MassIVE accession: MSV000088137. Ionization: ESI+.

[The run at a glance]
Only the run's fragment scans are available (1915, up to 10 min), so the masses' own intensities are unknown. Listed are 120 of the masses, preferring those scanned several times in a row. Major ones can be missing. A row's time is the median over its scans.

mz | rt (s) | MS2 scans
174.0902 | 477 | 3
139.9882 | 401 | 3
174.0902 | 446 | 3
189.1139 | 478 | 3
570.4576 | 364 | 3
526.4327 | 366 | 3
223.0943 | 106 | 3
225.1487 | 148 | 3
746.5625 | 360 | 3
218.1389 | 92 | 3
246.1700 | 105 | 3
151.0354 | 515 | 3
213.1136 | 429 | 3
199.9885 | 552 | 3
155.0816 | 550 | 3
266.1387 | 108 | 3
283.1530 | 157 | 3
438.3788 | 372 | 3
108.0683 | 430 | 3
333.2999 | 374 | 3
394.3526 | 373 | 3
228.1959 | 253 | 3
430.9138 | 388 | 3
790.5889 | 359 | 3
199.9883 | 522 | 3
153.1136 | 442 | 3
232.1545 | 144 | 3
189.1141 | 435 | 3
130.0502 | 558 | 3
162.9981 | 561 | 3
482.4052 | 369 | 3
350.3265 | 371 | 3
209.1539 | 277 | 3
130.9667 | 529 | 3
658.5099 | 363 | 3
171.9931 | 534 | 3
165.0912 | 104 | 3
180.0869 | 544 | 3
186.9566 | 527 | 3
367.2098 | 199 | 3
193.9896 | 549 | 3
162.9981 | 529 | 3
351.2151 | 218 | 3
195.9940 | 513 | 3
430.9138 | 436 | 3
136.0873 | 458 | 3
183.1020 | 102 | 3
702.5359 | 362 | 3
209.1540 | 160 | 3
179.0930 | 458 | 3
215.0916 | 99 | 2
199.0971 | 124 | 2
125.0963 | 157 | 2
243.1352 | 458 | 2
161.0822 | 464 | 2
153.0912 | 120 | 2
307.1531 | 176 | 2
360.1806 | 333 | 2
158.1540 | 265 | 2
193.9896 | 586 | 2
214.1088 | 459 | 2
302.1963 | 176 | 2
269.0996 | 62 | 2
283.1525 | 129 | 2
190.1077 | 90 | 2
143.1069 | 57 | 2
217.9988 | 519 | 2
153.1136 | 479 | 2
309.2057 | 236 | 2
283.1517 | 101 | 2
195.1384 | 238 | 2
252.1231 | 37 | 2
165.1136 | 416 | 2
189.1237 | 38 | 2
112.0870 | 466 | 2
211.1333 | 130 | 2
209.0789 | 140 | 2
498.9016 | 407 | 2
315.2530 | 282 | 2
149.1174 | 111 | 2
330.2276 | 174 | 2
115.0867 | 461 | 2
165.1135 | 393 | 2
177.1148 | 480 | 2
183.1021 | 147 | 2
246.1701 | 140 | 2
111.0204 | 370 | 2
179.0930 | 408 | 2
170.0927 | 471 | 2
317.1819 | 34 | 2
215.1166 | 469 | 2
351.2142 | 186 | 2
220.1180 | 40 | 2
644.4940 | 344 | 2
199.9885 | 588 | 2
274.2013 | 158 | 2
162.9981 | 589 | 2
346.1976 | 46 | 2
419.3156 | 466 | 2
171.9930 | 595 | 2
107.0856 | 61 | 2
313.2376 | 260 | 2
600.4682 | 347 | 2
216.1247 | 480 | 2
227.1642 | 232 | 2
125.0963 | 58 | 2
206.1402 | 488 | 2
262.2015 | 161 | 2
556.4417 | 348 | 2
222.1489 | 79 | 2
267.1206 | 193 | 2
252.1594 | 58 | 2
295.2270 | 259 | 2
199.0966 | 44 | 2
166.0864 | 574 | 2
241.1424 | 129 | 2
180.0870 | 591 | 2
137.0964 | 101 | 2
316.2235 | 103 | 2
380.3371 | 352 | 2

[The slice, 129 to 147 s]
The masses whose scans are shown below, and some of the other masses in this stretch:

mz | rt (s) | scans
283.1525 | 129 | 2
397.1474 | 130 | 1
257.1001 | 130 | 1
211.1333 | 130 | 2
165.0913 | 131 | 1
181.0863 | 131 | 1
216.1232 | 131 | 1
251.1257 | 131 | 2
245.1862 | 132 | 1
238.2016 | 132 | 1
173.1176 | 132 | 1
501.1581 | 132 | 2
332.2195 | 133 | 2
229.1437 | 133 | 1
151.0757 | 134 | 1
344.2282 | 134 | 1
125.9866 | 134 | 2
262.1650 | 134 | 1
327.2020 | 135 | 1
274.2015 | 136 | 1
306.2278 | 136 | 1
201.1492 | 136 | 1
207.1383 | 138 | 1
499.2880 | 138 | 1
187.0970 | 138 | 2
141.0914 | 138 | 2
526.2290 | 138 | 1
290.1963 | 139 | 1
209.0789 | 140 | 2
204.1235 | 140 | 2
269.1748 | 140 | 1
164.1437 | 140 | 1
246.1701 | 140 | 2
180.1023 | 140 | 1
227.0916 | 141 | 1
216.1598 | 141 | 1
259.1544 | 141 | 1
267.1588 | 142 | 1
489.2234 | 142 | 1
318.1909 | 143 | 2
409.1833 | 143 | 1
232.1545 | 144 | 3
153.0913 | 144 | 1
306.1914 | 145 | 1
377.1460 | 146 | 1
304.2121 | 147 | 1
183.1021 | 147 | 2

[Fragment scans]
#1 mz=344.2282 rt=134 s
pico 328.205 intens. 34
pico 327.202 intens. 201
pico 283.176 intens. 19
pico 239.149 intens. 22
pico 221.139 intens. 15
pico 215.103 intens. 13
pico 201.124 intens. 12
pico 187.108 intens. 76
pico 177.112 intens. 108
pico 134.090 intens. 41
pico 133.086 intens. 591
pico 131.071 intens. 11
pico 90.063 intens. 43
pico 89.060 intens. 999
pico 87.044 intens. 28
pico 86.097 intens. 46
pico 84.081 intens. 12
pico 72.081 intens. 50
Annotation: C14H30O8, seen as [M+NH4]+; assigned to heptaethylene glycol, OCCOCCOCCOCCOCCOCCOCCO. (p = 0.96). Likely class: Organooxygen compounds.
Peak assignments: 89.060 C4H9O2+ (*CCOCCO) | 133.086 C6H13O3+ (*CCOCCOCCO) | 177.112 C8H17O4+ (*CCOCCOCCOCCO) | 327.202 C14H31O8+ (loss of NH3)
Candidates for C14H30O8 [M+NH4]+, with the chance of each: heptaethylene glycol, OCCOCCOCCOCCOCCOCCOCCO, p=96% | none of these, p=4%

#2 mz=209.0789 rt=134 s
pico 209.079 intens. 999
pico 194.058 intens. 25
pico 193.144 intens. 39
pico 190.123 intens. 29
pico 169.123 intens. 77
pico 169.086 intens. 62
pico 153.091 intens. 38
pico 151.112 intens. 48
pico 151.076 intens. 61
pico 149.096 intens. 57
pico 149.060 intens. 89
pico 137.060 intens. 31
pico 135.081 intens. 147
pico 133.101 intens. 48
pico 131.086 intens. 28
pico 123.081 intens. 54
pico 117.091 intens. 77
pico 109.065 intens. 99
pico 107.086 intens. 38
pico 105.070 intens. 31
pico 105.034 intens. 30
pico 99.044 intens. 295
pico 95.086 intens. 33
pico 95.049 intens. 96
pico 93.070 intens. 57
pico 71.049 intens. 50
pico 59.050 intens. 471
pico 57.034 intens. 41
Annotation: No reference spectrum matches. Formula: undetermined. Fragments with one fitting formula: 137.060 C8H9O2+, 123.081 C8H11O+, 117.091 C6H13O2+, 109.065 C7H9O+, 107.086 C8H11+, 99.044 C5H7O2+, 95.086 C7H11+, 95.049 C6H7O+, 93.070 C7H9+, 71.049 C4H7O+, 59.050 C3H7O+, 57.034 C3H5O+.

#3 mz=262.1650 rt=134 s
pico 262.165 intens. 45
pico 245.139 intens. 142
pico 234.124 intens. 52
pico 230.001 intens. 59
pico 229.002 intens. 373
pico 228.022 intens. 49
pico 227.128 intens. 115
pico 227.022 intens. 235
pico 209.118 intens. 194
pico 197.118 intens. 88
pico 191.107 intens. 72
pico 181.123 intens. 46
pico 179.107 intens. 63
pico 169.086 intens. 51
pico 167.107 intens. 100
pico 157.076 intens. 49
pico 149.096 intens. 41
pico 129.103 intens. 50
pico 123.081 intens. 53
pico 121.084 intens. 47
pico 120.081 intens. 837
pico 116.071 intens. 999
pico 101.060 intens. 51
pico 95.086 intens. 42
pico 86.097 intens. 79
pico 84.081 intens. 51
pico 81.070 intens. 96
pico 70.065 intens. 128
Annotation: Ion formula probably C12H24NO5+. (p = 0.59).
Peak assignments: 70.065 C4H8N+ | 81.070 C6H9+ | 84.081 C5H10N+ | 86.097 C5H12N+ | 95.086 C7H11+ | 101.060 C5H9O2+ | 116.071 C5H10NO2+ | 120.081 C8H10N+ | 123.081 C8H11O+ | 149.096 C10H13O+ | 167.107 C10H15O2+ | 169.086 C9H13O3+ | 179.107 C11H15O2+ | 181.123 C11H17O2+ | 191.107 C12H15O2+ | 197.118 C11H17O3+ | 209.118 C12H17O3+ (loss of 2 H2O + NH3) | 227.128 C12H19O4+ (loss of H2O + NH3) | 245.139 C12H21O5+ (loss of NH3) | 262.165 precursor

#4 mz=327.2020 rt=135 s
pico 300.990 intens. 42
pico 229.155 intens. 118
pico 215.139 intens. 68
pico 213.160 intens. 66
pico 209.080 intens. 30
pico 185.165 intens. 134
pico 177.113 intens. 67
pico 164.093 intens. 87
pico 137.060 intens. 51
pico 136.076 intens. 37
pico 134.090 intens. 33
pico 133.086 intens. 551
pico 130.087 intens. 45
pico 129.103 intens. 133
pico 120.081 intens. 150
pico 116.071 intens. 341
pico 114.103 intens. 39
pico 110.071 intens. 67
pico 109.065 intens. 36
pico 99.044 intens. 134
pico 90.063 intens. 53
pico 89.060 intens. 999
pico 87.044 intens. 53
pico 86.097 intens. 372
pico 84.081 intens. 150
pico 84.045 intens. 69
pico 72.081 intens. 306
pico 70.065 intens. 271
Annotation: Elutes with scan 1, and together they fit one molecule, C14H30O8, as [M+NH4]+ there and [M+H]+ here. Without that clue: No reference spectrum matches. Formula: undetermined. Fragments with one fitting formula: 164.093 C7H10N5+, 133.086 C6H13O3+, 129.103 C6H13N2O+, 120.081 C8H10N+, 116.071 C5H10NO2+, 110.071 C5H8N3+, 99.044 C5H7O2+, 89.060 C4H9O2+, 87.044 C4H7O2+, 86.097 C5H12N+, 84.081 C5H10N+, 84.045 C4H6NO+, 72.081 C4H10N+, 70.065 C4H8N+. Possible markers: 133.086 (polyethylene glycol unit), 120.081 (phenylalanine immonium), 89.060 (polyethylene glycol unit).

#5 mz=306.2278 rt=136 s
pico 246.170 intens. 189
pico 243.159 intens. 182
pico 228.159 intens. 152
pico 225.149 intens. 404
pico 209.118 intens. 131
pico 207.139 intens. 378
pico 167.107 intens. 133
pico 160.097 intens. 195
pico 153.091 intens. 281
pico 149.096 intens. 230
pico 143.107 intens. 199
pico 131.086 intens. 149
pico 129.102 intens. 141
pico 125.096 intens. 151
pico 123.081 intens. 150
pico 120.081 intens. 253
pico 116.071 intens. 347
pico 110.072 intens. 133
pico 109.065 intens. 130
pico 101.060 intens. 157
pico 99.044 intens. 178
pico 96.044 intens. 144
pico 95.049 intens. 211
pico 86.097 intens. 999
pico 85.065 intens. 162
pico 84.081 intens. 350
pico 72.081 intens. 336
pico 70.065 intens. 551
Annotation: Ion formula probably C15H32NO5+. (p = 0.77).
Peak assignments: 70.065 C4H8N+ | 72.081 C4H10N+ | 84.081 C5H10N+ | 85.065 C5H9O+ | 86.097 C5H12N+ | 95.049 C6H7O+ | 96.044 C5H6NO+ | 99.044 C5H7O2+ | 101.060 C5H9O2+ | 109.065 C7H9O+ | 116.071 C5H10NO2+ | 120.081 C8H10N+ | 123.081 C8H11O+ | 125.096 C8H13O+ | 131.086 C10H11+ | 143.107 C8H15O2+ | 149.096 C10H13O+ | 153.091 C9H13O2+ | 160.097 C7H14NO3+ | 167.107 C10H15O2+ | 207.139 C13H19O2+ | 225.149 C13H21O3+ | 228.159 C12H22NO3+ | 243.159 C13H23O4+ | 246.170 C12H24NO4+ (loss of C3H8O)

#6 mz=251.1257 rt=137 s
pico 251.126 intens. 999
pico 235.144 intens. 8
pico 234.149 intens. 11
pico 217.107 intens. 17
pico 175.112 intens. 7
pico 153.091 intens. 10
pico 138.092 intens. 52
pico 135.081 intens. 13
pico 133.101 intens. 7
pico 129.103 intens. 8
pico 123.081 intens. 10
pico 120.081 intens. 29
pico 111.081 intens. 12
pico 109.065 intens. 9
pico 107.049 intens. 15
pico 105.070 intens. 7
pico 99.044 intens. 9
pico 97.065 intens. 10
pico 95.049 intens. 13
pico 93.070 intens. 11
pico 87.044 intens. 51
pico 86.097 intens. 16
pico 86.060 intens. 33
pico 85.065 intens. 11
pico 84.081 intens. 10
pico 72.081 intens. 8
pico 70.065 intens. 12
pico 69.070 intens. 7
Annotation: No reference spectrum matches. Candidate ion formulas, none certain: C10H15N6O2+ 0.10. Fragments with one fitting formula: 129.103 C6H13N2O+, 123.081 C8H11O+, 120.081 C8H10N+, 111.081 C7H11O+, 109.065 C7H9O+, 99.044 C5H7O2+, 97.065 C6H9O+, 95.049 C6H7O+, 93.070 C7H9+, 87.044 C4H7O2+, 86.097 C5H12N+, 86.060 C4H8NO+, 85.065 C5H9O+, 84.081 C5H10N+, 72.081 C4H10N+, 70.065 C4H8N+, 69.070 C5H9+. Possible markers: 120.081 (phenylalanine immonium), 86.097 (leucine or isoleucine immonium), 84.081 (lysine or pipecolate immonium).

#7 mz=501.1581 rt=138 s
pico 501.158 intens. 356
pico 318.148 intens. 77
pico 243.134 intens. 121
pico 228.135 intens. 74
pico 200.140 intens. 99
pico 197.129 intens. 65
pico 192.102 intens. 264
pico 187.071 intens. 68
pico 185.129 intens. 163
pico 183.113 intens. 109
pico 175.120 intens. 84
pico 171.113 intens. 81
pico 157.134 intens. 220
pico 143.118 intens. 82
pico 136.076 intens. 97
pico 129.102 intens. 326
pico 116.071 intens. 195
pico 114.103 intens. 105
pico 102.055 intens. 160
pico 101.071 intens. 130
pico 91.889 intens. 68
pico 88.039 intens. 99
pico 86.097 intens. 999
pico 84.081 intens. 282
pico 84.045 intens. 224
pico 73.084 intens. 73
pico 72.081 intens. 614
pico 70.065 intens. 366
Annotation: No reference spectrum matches. Formula: undetermined. Fragments with one fitting formula: 157.134 C8H17N2O+, 143.118 C7H15N2O+, 136.076 C8H10NO+, 129.102 C6H13N2O+, 116.071 C5H10NO2+, 114.103 C5H12N3+, 102.055 C4H8NO2+, 101.071 C4H9N2O+, 88.039 C3H6NO2+, 86.097 C5H12N+, 84.081 C5H10N+, 84.045 C4H6NO+, 72.081 C4H10N+, 70.065 C4H8N+. Possible markers: 86.097 (leucine or isoleucine immonium), 84.081 (lysine or pipecolate immonium), 84.045 (glutamate or glutamine fragment).

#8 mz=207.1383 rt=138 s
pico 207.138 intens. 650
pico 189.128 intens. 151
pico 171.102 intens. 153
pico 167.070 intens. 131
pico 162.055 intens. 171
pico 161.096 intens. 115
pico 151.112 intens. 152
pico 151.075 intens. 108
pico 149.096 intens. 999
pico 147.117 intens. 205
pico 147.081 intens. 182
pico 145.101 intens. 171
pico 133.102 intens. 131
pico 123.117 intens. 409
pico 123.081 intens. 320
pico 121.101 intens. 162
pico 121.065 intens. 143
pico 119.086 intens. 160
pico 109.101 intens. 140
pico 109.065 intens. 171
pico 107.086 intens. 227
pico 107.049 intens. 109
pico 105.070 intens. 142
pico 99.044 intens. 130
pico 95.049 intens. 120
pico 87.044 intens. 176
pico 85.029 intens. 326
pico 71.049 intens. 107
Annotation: Composition C13H19O2+; not identified further. (p = 1.00).
Peak assignments: 71.049 C4H7O+ | 85.029 C4H5O2+ | 87.044 C4H7O2+ | 95.049 C6H7O+ | 99.044 C5H7O2+ | 105.070 C8H9+ | 107.049 C7H7O+ | 107.086 C8H11+ | 109.065 C7H9O+ (loss of C6H10O) | 109.101 C8H13+ (loss of C5H6O2) | 119.086 C9H11+ (loss of C4H8O2) | 121.065 C8H9O+ (loss of C5H10O) | 121.101 C9H13+ (loss of C4H6O2) | 123.081 C8H11O+ (loss of C5H8O) | 123.117 C9H15+ (loss of C4H4O2) | 133.102 C10H13+ (loss of C3H6O2) | 145.101 C11H13+ (loss of C2H6O2) | 147.081 C10H11O+ (loss of C3H8O) | 147.117 C11H15+ (loss of C2H4O2) | 149.096 C10H13O+ (loss of C3H6O) | 151.075 C9H11O2+ (loss of C4H8) | 151.112 C10H15O+ (loss of C3H4O) | 161.096 C11H13O+ (loss of C2H6O) | 189.128 C13H17O+ (loss of H2O) | 207.138 precursor

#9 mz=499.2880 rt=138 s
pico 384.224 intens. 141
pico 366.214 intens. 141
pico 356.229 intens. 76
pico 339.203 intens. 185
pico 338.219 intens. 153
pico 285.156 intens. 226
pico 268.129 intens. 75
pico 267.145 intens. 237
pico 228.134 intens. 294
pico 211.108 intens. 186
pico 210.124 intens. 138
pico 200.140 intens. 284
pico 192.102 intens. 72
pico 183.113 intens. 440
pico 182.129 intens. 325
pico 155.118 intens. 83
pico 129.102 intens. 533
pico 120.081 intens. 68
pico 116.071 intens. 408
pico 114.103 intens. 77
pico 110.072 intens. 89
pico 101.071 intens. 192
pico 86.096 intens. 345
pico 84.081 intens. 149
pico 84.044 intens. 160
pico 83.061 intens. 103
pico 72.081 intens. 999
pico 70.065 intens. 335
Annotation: Likely formula C22H38N6O7 ([M+H]+, ion C22H39N6O7+). (p = 0.84). Likely class: Polypeptides.
Peak assignments: 70.065 C4H8N+ | 72.081 C4H10N+ | 83.061 C4H7N2+ | 84.044 C4H6NO+ | 84.081 C5H10N+ | 86.096 C5H12N+ | 101.071 C4H9N2O+ | 110.072 C5H8N3+ | 114.103 C5H12N3+ | 116.071 C5H10NO2+ | 120.081 C8H10N+ | 129.102 C6H13N2O+ | 155.118 C8H15N2O+ | 182.129 C9H16N3O+ | 183.113 C9H15N2O2+ | 192.102 C11H14NO2+ | 200.140 C9H18N3O2+ | 210.124 C10H16N3O2+ | 211.108 C10H15N2O3+ | 228.134 C10H18N3O3+ | 268.129 C12H18N3O4+ | 285.156 C12H21N4O4+ | 339.203 C16H27N4O4+ | 356.229 C16H30N5O4+ | 366.214 C17H28N5O4+ | 384.224 C17H30N5O5+
Candidates for C22H38N6O7 [M+H]+, with the chance of each: CC(C)C(NC(=O)C(N)CCC(N)=O)C(=O)NCC(=O)NC(C(=O)N1CCCC1C(=O)O)C(C)C (in silico), p=12% | none of these, p=88%

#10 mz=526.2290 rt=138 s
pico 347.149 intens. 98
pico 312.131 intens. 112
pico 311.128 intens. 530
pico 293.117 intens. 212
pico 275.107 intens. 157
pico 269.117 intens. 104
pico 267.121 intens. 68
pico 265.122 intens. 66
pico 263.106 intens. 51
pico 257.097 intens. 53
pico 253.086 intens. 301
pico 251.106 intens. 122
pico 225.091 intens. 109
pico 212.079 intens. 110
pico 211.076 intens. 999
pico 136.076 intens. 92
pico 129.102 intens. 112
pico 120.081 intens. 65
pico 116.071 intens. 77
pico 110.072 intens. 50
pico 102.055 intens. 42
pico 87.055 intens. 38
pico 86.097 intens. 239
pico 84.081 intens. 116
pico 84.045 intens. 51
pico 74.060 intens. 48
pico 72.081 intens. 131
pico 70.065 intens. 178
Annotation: Ion formula probably C25H36NO11+. (p = 0.89).
Peak assignments: 211.076 C14H11O2+ | 225.091 C15H13O2+ | 251.106 C17H15O2+ | 253.086 C16H13O3+ | 257.097 C19H13O+ | 265.122 C18H17O2+ | 269.117 C17H17O3+ | 275.107 C19H15O2+ | 347.149 C19H23O6+

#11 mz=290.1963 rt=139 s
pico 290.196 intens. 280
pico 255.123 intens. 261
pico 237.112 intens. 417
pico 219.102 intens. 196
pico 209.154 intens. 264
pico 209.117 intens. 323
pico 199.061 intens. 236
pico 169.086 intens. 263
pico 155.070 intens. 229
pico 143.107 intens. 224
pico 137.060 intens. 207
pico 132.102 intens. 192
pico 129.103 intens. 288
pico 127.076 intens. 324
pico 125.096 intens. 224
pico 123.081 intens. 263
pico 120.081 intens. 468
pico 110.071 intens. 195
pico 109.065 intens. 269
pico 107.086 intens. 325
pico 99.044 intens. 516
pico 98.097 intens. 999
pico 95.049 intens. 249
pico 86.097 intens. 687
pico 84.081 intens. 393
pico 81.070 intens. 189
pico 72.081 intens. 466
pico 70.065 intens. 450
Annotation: Ion formula probably C14H28NO5+. (p = 0.57).
Peak assignments: 70.065 C4H8N+ | 72.081 C4H10N+ | 81.070 C6H9+ | 84.081 C5H10N+ | 86.097 C5H12N+ | 95.049 C6H7O+ | 98.097 C6H12N+ | 99.044 C5H7O2+ | 107.086 C8H11+ | 109.065 C7H9O+ | 120.081 C8H10N+ | 123.081 C8H11O+ | 125.096 C8H13O+ | 127.076 C7H11O2+ | 132.102 C6H14NO2+ | 137.060 C8H9O2+ | 143.107 C8H15O2+ | 155.070 C8H11O3+ | 209.117 C12H17O3+ | 209.154 C13H21O2+ | 290.196 precursor

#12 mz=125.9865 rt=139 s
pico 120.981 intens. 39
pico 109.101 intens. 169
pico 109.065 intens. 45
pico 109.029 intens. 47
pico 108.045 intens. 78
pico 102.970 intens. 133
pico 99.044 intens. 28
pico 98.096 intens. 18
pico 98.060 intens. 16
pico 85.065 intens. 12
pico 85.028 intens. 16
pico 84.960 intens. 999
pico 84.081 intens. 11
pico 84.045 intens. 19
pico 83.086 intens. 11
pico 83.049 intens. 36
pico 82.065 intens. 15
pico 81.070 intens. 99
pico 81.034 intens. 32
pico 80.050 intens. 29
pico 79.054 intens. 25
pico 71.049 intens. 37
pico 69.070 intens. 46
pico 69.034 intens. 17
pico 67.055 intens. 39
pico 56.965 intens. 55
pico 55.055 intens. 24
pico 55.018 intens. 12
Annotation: Reads as calcium adduct ion (CaC3H4NO2+). (p = 0.79)

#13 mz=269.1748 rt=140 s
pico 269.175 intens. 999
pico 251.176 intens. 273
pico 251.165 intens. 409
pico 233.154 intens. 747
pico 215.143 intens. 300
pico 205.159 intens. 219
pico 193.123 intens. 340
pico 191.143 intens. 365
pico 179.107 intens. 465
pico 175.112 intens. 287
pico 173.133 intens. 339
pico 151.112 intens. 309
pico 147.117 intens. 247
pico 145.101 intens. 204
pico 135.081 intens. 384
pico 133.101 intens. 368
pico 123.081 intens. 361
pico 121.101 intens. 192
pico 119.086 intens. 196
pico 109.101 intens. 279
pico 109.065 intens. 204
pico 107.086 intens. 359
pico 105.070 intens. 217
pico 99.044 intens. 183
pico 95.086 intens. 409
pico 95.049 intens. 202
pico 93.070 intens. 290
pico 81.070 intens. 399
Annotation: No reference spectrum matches. Formula: undetermined. Mass differences fit H2O to 251.165, 2 H2O to 233.154, 3 H2O to 215.143, CH2O2 + H2O to 205.159. Fragments with one fitting formula: 151.112 C10H15O+, 147.117 C11H15+, 135.081 C9H11O+, 133.101 C10H13+, 123.081 C8H11O+, 121.101 C9H13+, 119.086 C9H11+, 109.101 C8H13+, 109.065 C7H9O+, 107.086 C8H11+, 105.070 C8H9+, 99.044 C5H7O2+, 95.086 C7H11+, 95.049 C6H7O+, 93.070 C7H9+, 81.070 C6H9+.

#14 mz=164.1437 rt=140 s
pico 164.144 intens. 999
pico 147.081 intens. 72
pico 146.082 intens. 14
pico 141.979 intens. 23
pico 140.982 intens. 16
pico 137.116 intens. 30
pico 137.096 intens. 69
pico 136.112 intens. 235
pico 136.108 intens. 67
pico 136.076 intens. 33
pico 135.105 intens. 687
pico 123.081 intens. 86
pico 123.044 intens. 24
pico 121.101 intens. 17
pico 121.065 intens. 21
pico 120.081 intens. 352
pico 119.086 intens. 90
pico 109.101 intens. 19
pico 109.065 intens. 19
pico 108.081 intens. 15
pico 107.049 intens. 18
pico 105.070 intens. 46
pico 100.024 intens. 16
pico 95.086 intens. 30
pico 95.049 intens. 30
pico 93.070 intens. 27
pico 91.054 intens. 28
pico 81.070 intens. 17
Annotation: Tentatively N,N-diethyl-3-methylaniline, CCN(CC)c1cccc(C)c1 (C11H17N, [M+H]+). (p = 0.52).
Peak assignments: 91.054 C7H7+ (loss of C4H11N) | 95.086 C7H11+ (loss of C4H7N) | 105.070 C8H9+ (loss of C3H9N) | 119.086 C9H11+ (loss of C2H7N) | 120.081 C8H10N+ (loss of C3H8) | 135.105 C9H13N+• | 136.112 C9H14N+ (loss of C2H4) | 164.144 precursor
Candidates for C11H17N [M+H]+, with the chance of each: N,N-diethyl-3-methylaniline, CCN(CC)c1cccc(C)c1, p=52% | N,N-diethyl-4-methylaniline, CCN(CC)c1ccc(C)cc1, p=4% | none of these, p=44%

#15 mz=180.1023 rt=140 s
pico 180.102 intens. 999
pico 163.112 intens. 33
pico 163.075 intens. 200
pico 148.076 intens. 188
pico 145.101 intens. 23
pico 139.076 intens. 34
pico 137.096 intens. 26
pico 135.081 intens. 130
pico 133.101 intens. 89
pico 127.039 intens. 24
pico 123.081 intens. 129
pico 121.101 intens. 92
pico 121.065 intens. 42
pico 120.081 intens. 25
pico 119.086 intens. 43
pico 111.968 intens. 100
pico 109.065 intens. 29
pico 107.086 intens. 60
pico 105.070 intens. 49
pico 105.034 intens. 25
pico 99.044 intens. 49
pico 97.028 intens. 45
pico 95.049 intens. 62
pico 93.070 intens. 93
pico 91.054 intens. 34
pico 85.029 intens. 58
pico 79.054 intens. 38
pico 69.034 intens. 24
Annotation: Composition C10H14NO2+; not identified further. (p = 0.99).
Peak assignments: 69.034 C4H5O+ | 79.054 C6H7+ | 85.029 C4H5O2+ (loss of C6H9N) | 91.054 C7H7+ (loss of C3H7NO2) | 93.070 C7H9+ (loss of C3H5NO2) | 95.049 C6H7O+ (loss of C4H7NO) | 97.028 C5H5O2+ (loss of C5H9N) | 99.044 C5H7O2+ (loss of C5H7N) | 105.034 C7H5O+ (loss of C3H9NO) | 105.070 C8H9+ (loss of C2H5NO2) | 107.086 C8H11+ (loss of C2H3NO2) | 109.065 C7H9O+ (loss of C3H5NO) | 119.086 C9H11+ (loss of CH3NO2) | 120.081 C8H10N+ (loss of C2H4O2) | 121.065 C8H9O+ (loss of C2H5NO) | 121.101 C9H13+ (loss of CHNO2) | 123.081 C8H11O+ (loss of C2H3NO) | 135.081 C9H11O+ (loss of CH3NO) | 137.096 C9H13O+ (loss of HNCO) | 139.076 C8H11O2+ (loss of C2H3N) | 148.076 C9H10NO+ (loss of CH4O) | 163.075 C10H11O2+ (loss of NH3) | 180.102 precursor

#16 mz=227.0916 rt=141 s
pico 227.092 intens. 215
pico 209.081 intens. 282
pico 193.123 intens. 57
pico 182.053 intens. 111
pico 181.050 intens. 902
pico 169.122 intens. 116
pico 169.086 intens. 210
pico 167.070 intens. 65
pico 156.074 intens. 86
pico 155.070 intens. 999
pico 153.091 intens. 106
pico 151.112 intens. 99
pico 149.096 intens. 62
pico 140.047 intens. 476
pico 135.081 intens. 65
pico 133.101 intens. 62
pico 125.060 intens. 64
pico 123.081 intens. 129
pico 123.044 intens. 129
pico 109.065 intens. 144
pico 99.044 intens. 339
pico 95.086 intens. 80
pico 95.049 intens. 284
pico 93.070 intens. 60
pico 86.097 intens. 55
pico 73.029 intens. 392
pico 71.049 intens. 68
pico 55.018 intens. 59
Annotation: Likely formula C11H14O5 ([M+H]+, ion C11H15O5+). (p = 0.98). Likely class: Organooxygen compounds.
Peak assignments: 55.018 C3H3O+ | 71.049 C4H7O+ | 73.029 C3H5O2+ | 93.070 C7H9+ | 95.049 C6H7O+ | 95.086 C7H11+ | 99.044 C5H7O2+ | 109.065 C7H9O+ | 123.044 C7H7O2+ | 123.081 C8H11O+ | 125.060 C7H9O2+ | 135.081 C9H11O+ (loss of C2H4O4) | 140.047 C7H8O3+• | 149.096 C10H13O+ (loss of CH2O4) | 153.091 C9H13O2+ (loss of C2H2O3) | 155.070 C8H11O3+ (loss of C3H4O2) | 167.070 C9H11O3+ (loss of C2H4O2) | 169.086 C9H13O3+ (loss of C2H2O2) | 181.050 C9H9O4+ (loss of C2H6O) | 209.081 C11H13O4+ (loss of H2O) | 227.092 precursor
Candidates for C11H14O5 [M+H]+, with the chance of each: COc1cc(C(=O)CCO)cc(OC)c1O, p=44% | COc1cc(C(=O)CCO)cc(CO)c1O, p=3% | none of these, p=53%

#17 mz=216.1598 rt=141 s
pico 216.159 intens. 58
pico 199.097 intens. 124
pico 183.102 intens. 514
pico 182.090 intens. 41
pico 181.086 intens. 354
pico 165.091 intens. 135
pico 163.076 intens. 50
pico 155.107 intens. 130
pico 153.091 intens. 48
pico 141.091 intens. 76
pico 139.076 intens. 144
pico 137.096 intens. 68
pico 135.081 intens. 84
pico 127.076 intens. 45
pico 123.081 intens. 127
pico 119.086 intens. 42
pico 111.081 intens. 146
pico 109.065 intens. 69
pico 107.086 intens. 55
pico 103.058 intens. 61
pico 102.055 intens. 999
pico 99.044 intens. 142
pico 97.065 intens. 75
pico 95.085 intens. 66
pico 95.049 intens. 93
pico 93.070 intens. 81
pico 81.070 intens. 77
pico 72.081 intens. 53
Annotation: Likely formula C11H21NO3 ([M+H]+, ion C11H22NO3+). (p = 0.75).
Peak assignments: 72.081 C4H10N+ | 81.070 C6H9+ | 93.070 C7H9+ | 95.049 C6H7O+ | 95.085 C7H11+ | 97.065 C6H9O+ | 99.044 C5H7O2+ | 102.055 C4H8NO2+ | 107.086 C8H11+ | 109.065 C7H9O+ | 111.081 C7H11O+ | 119.086 C9H11+ | 123.081 C8H11O+ | 127.076 C7H11O2+ (loss of C4H11NO) | 135.081 C9H11O+ | 137.096 C9H13O+ | 139.076 C8H11O2+ | 141.091 C8H13O2+ (loss of C3H9NO) | 153.091 C9H13O2+ | 155.107 C9H15O2+ (loss of C2H7NO) | 216.159 precursor

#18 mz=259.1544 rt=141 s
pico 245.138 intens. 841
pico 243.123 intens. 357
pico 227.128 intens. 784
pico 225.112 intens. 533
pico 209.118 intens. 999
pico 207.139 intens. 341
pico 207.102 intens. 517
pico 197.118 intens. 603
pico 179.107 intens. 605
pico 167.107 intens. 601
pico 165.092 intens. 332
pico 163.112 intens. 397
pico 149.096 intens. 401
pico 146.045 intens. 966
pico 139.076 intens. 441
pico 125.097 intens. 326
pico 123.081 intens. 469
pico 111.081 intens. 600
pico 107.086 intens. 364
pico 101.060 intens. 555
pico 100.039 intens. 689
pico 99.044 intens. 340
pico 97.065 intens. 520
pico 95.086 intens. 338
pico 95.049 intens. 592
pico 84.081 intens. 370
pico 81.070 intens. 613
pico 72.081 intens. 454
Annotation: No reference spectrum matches. Formula: undetermined. Mass differences fit CH4O to 227.128. Fragments with one fitting formula: 139.076 C8H11O2+, 125.097 C8H13O+, 123.081 C8H11O+, 111.081 C7H11O+, 107.086 C8H11+, 101.060 C5H9O2+, 99.044 C5H7O2+, 97.065 C6H9O+, 95.086 C7H11+, 95.049 C6H7O+, 84.081 C5H10N+, 81.070 C6H9+, 72.081 C4H10N+. Possible markers: 84.081 (lysine or pipecolate immonium).

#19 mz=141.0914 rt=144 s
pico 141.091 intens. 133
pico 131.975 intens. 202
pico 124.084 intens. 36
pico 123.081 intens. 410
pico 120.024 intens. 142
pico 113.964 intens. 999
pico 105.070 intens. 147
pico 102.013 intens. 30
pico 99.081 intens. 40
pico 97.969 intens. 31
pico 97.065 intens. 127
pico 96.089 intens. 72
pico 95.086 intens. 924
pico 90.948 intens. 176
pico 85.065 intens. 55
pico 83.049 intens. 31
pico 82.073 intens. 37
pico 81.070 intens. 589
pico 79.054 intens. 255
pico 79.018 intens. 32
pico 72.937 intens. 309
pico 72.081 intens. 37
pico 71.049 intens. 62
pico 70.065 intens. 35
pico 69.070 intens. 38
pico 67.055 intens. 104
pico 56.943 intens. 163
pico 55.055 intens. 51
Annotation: Composition C8H13O2+; not identified further. (p = 1.00).
Peak assignments: 55.055 C4H7+ (loss of C4H6O2) | 67.055 C5H7+ (loss of C3H6O2) | 71.049 C4H7O+ (loss of C4H6O) | 79.054 C6H7+ (loss of C2H6O2) | 81.070 C6H9+ (loss of C2H4O2) | 85.065 C5H9O+ (loss of C3H4O) | 95.086 C7H11+ (loss of CH2O2) | 97.065 C6H9O+ (loss of C2H4O) | 99.081 C6H11O+ (loss of C2H2O) | 105.070 C8H9+ (loss of 2 H2O) | 123.081 C8H11O+ (loss of H2O) | 141.091 precursor

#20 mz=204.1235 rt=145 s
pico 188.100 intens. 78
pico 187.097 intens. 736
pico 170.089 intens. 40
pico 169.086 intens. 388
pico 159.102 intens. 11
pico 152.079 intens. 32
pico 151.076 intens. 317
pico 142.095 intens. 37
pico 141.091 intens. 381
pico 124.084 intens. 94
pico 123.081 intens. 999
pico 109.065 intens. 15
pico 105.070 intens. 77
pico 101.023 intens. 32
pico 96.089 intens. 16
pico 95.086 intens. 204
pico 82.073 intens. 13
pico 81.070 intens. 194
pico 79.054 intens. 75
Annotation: Likely formula C9H14O4 ([M+NH4]+, ion C9H18NO4+). (p = 0.98).
Peak assignments: 79.054 C6H7+ | 81.070 C6H9+ | 95.086 C7H11+ | 105.070 C8H9+ | 123.081 C8H11O+ | 141.091 C8H13O2+ (loss of CH5NO2) | 151.076 C9H11O2+ (loss of 2 H2O + NH3) | 169.086 C9H13O3+ (loss of H2O + NH3) | 187.097 C9H15O4+ (loss of NH3)

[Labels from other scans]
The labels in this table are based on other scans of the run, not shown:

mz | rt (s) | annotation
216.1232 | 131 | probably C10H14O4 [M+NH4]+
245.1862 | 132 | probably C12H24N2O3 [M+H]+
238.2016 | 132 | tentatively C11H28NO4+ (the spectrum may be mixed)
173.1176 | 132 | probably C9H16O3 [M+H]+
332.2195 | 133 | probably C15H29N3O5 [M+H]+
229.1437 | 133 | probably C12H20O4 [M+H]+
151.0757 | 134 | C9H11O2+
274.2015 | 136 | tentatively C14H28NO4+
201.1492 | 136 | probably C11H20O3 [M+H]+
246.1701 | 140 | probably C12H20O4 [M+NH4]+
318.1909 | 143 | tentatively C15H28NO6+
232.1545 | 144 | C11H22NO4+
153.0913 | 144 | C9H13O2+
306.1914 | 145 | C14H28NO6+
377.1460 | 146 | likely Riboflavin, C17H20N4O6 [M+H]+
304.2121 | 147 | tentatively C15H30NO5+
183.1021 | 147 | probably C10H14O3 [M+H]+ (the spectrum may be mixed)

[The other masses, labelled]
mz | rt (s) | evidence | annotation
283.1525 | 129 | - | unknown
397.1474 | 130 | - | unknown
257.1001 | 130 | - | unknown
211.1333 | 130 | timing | probably [M+H-H2O]+ of the molecule that gives 229.1437 (C12H20O4)
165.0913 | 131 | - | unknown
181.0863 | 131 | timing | probably [M+H-H2O]+ of the molecule that gives 216.1232 (C10H14O4)
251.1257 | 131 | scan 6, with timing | probably [M+Na]+ of the molecule that gives 229.1437 (C12H20O4)
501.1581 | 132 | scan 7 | unknown
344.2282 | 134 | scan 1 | heptaethylene glycol, C14H30O8 [M+NH4]+, usually a lab contaminant
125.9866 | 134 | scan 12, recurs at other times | probably a calcium adduct ion (perhaps background, or a peak's tail)
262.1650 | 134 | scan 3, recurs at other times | tentatively C12H24NO5+ (perhaps background, or a peak's tail)
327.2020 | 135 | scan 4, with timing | probably [M+H]+ of the molecule that gives 344.2282 (heptaethylene glycol), usually a lab contaminant
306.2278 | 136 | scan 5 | tentatively C15H32NO5+
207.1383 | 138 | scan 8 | C13H19O2+
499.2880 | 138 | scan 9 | probably C22H38N6O7 [M+H]+
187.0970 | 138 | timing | probably [M+H]+ of the molecule that gives 204.1235 (C9H14O4)
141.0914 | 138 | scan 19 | C8H13O2+
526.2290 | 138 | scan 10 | tentatively C25H36NO11+
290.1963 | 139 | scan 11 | tentatively C14H28NO5+
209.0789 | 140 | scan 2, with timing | probably [M+Na]+ of the molecule that gives 204.1235 (C9H14O4)
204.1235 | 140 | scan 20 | probably C9H14O4 [M+NH4]+
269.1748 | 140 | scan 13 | unknown
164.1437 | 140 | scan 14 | tentatively N,N-diethyl-3-methylaniline, C11H17N [M+H]+
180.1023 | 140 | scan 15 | C10H14NO2+
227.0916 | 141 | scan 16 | probably C11H14O5 [M+H]+
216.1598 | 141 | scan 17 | probably C11H21NO3 [M+H]+
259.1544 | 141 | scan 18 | unknown
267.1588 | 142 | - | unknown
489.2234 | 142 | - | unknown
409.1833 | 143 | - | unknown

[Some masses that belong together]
- At 131 s, 2 masses probably come from one molecule, C10H14O4: 216.1232 [M+NH4]+ and 181.0863 [M+H-H2O]+.
- At 133 s, 3 masses probably come from one molecule, C12H20O4: 229.1437 [M+H]+, 251.1257 [M+Na]+ and 211.1333 [M+H-H2O]+.
- At 134 s, 2 masses probably come from one molecule, heptaethylene glycol (C14H30O8), usually a lab contaminant: 344.2282 [M+NH4]+ and 327.2020 [M+H]+.
- At 140 s, 3 masses probably come from one molecule, C9H14O4: 204.1235 [M+NH4]+, 187.0970 [M+H]+ and 209.0789 [M+Na]+.